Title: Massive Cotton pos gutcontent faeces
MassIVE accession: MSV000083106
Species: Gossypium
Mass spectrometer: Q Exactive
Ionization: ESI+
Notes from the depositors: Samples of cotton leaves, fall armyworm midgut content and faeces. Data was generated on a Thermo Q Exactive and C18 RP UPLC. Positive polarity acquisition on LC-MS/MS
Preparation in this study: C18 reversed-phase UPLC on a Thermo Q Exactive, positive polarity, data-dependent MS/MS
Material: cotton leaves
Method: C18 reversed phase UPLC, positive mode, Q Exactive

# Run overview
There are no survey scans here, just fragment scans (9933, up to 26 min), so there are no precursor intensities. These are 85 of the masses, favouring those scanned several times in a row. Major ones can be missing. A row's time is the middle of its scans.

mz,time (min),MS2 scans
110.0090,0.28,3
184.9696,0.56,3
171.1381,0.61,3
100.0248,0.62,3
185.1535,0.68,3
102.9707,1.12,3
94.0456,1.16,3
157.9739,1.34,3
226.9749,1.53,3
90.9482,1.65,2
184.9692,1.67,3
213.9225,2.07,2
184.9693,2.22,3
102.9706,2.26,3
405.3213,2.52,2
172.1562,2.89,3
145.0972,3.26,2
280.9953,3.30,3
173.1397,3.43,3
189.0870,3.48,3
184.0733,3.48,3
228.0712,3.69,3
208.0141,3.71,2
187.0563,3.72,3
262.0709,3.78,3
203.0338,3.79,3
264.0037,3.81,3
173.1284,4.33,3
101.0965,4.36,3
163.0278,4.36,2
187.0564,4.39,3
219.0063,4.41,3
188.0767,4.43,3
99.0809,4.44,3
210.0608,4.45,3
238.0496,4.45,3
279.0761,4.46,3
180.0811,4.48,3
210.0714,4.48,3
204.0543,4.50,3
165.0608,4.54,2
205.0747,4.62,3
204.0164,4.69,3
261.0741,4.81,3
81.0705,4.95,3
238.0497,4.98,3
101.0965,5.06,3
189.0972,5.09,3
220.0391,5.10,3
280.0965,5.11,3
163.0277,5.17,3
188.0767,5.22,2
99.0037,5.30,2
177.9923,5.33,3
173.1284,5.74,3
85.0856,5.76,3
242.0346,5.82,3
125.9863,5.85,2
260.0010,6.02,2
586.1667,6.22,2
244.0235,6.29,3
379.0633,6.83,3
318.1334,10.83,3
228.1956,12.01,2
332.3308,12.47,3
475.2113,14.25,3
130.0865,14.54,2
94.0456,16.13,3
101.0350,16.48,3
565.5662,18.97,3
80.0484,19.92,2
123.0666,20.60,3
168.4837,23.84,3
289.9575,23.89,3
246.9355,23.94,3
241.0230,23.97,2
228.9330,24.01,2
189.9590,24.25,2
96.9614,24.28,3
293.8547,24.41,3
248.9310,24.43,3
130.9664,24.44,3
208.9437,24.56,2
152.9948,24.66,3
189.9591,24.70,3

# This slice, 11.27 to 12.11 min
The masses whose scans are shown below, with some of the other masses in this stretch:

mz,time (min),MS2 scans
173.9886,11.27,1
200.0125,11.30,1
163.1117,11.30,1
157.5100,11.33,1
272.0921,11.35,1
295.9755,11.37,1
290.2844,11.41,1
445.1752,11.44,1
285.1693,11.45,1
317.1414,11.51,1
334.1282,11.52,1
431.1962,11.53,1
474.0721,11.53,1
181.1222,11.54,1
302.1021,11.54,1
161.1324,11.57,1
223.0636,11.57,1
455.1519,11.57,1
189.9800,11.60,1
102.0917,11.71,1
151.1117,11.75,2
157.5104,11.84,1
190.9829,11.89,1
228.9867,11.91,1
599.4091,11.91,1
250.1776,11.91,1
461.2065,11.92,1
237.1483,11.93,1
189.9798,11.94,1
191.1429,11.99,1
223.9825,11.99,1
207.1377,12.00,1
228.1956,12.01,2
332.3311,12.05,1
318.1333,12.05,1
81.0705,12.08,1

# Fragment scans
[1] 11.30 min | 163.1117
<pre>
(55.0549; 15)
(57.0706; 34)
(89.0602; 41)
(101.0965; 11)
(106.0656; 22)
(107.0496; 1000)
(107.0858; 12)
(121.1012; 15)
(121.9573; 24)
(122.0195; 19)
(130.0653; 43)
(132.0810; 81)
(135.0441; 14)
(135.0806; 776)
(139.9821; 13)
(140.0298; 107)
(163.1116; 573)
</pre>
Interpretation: Assigned product ions: 135.0806 C9H11O+, 107.0496 C7H7O+. Ion formula C11H15O+; adduct and structure open.
Candidates for C11H16O2 [M+H-H2O]+, with the chance of each:
- 1-(4-ethoxyphenyl)propan-1-ol, CCOc1ccc(C(O)CC)cc1 (0.18)
- other (0.82)

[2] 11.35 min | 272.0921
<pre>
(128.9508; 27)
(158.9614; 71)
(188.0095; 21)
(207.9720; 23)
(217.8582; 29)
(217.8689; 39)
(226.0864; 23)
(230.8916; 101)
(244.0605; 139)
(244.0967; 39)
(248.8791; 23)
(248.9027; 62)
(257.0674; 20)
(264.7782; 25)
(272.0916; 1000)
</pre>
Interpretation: Losses from the precursor: CH2O2 to 226.0864. Assigned ions: 244.0605 C13H10NO4+, 226.0864 C14H12NO2+. Ion formula probably C15H14NO4+.

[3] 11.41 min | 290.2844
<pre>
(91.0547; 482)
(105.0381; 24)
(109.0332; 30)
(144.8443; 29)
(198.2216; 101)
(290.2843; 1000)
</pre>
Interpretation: Fragment formulas: 198.2216 C13H28N+, 91.0547 C7H7+. Ion formula C20H36N+; adduct and structure open. Class: Benzene and substituted derivatives.

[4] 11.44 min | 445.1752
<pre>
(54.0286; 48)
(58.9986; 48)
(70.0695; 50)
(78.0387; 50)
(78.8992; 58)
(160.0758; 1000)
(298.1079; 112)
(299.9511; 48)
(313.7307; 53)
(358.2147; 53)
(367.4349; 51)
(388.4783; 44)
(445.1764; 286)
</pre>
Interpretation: Formula candidates: C26H25N2O5+ 0.18.

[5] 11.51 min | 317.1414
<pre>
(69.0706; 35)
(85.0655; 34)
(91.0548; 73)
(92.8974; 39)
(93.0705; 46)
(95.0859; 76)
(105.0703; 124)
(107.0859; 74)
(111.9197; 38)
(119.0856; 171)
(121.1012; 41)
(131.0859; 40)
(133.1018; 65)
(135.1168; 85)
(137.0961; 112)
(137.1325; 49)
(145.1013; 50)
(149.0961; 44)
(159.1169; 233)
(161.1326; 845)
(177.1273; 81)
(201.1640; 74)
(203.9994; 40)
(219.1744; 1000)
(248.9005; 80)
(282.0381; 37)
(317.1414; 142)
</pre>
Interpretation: Fragment formulas: 219.1744 C15H23O+, 161.1326 C12H17+, 159.1169 C12H15+, 137.0961 C9H13O+, 119.0856 C9H11+, 105.0703 C8H9+. Ion formula C15H25O5S+; adduct and structure open.

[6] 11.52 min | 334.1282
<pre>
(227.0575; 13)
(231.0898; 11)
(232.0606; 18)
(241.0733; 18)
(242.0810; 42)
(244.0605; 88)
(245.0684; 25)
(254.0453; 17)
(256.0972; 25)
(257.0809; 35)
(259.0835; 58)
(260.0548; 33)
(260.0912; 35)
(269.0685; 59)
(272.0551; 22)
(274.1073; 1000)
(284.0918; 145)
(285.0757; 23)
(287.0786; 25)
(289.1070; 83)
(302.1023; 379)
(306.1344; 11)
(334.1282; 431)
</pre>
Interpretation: Losses from the precursor: CH4O to 302.1023, C2H4O2 to 274.1073. C17H20NO6+; most likely C17H19NO6 as [M+H]+. No structure assigned.

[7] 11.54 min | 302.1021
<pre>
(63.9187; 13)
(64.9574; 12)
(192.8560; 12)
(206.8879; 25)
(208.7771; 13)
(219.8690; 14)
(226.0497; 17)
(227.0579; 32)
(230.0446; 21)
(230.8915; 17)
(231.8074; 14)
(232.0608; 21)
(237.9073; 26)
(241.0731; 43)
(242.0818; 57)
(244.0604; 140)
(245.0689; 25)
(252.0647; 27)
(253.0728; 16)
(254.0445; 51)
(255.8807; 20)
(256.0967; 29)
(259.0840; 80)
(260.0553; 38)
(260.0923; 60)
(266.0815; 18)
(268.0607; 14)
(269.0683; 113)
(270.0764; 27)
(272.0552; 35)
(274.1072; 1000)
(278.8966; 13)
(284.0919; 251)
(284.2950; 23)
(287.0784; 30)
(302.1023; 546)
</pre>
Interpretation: Losses from the precursor: H2O to 284.0919, CO to 274.1072. Assigned product ions: 284.0919 C16H14NO4+, 244.0604 C13H10NO4+. C16H16NO5+; most likely C16H15NO5 as [M+H]+. No structure assigned.

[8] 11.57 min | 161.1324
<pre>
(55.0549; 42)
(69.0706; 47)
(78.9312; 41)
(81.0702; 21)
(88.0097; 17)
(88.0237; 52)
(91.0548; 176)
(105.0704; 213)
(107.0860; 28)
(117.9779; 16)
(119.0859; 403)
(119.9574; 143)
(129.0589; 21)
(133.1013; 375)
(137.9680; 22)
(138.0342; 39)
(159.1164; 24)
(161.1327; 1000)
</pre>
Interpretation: Ion formula C12H17+; adduct and structure open.

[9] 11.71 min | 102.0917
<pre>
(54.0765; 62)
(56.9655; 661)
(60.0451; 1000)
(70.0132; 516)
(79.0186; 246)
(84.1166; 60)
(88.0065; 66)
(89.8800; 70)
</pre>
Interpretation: Losses from the precursor: C3H6 to 60.0451. Low-mass fragments fit 60.0451 C2H6NO+.

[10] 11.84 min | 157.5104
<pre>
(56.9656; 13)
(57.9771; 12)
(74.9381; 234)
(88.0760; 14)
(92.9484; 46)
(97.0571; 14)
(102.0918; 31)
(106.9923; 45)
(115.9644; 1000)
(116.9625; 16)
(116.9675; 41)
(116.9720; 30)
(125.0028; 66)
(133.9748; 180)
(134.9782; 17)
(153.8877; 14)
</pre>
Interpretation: Likely inorganic or metal-containing ion.

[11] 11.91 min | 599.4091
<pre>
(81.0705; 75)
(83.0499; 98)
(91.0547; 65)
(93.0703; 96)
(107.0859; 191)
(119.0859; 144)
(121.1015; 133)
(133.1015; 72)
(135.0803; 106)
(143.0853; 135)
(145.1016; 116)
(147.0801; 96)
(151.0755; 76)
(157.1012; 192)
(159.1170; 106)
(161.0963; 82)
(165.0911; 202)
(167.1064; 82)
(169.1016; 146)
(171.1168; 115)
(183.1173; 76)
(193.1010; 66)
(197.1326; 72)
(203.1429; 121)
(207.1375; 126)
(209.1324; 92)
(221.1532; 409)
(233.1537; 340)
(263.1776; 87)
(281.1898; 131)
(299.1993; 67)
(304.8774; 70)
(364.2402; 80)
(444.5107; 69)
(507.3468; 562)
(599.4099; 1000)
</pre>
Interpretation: Assigned ions: 233.1537 C15H21O2+, 165.0911 C10H13O2+, 157.1012 C12H13+, 107.0859 C8H11+. Ion formula C40H55O4+; adduct and structure open. Class: Prenol lipids.

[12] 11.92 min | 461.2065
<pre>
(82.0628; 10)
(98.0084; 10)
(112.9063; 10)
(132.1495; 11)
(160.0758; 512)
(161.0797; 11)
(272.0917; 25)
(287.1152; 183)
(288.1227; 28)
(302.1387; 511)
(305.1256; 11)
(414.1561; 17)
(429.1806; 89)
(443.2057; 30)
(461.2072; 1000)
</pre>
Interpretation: Formula candidates: C19H33N4O7S+ 0.12.

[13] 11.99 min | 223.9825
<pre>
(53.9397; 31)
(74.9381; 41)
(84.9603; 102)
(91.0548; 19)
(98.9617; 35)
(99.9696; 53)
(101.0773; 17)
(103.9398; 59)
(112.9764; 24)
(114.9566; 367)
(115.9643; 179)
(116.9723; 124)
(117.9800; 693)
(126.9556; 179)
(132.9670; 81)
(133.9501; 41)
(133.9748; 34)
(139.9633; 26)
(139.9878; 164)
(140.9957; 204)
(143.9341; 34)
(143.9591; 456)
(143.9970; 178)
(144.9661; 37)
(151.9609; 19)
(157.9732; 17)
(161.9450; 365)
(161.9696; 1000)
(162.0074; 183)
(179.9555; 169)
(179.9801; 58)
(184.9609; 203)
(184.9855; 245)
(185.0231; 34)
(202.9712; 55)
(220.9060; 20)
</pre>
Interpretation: Likely inorganic or metal-containing ion.

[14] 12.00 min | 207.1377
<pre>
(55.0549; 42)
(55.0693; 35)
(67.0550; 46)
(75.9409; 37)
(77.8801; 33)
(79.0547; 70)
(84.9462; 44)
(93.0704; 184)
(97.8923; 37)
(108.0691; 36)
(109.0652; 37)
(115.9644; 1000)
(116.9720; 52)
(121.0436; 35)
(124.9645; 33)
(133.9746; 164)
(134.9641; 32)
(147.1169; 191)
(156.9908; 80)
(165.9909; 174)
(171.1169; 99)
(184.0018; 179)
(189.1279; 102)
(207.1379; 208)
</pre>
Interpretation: Losses from the precursor: H2O to 189.1279, C2H4O2 to 147.1169. Assigned ions: 147.1169 C11H15+, 93.0704 C7H9+. Ion formula probably C13H19O2+. Some main peaks are unassigned, so the spectrum may be mixed.

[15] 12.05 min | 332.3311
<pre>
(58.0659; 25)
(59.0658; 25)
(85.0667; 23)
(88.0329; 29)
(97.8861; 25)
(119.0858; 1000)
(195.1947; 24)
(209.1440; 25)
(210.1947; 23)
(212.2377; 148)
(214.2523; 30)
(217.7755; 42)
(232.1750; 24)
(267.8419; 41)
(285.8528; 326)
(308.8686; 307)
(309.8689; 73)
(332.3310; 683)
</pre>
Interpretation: Fragments: 212.2377 C14H30N+, 119.0858 C9H11+. Ion formula C23H42N+; adduct and structure open.

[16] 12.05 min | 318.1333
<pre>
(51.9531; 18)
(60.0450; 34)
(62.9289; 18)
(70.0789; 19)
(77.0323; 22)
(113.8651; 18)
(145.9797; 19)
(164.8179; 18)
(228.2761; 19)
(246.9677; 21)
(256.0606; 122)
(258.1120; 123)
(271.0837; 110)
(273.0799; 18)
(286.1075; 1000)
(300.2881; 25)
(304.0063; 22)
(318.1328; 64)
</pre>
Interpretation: Losses from the precursor: CH4O to 286.1075. Formula candidates: C17H20NO5+ 0.78. If right, neutral C17H19NO5, [M+H]+. Under C17H20NO5+: assigned ions: 286.1075 C16H16NO4+, 256.0606 C14H10NO4+.

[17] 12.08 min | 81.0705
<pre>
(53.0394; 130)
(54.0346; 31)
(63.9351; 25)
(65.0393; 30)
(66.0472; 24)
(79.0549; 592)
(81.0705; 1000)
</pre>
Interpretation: Losses from the precursor: C2H4 to 53.0394. Low-mass fragments fit 79.0549 C6H7+, 65.0393 C5H5+, 53.0394 C4H5+.

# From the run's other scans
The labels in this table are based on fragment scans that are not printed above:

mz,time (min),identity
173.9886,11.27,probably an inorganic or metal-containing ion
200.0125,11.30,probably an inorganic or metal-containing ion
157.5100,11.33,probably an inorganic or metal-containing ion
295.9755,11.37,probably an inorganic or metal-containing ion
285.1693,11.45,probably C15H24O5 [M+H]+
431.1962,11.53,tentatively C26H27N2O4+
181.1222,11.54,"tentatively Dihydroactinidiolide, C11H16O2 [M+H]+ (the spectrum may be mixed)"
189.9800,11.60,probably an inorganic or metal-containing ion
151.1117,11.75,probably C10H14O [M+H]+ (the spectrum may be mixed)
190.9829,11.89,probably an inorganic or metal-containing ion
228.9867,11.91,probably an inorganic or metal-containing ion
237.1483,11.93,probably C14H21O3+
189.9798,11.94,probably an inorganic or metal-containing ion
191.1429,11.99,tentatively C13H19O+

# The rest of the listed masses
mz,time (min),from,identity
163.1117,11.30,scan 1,C11H15O+
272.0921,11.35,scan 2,tentatively C15H14NO4+
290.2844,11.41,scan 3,C20H36N+
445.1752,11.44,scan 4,unassigned
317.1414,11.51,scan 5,C15H25O5S+
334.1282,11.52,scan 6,probably C17H19NO6 [M+H]+
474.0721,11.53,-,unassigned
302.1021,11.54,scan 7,probably C16H15NO5 [M+H]+
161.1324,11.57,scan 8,C12H17+
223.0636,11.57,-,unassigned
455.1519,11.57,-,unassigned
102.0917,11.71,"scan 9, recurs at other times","unassigned (perhaps background, or a peak's tail)"
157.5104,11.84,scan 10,probably an inorganic or metal-containing ion
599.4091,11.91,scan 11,C40H55O4+
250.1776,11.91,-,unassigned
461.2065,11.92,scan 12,unassigned
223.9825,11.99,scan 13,probably an inorganic or metal-containing ion
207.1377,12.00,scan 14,tentatively C13H19O2+ (the spectrum may be mixed)
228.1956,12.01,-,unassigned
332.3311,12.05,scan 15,C23H42N+
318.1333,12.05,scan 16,unassigned
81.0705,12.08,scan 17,unassigned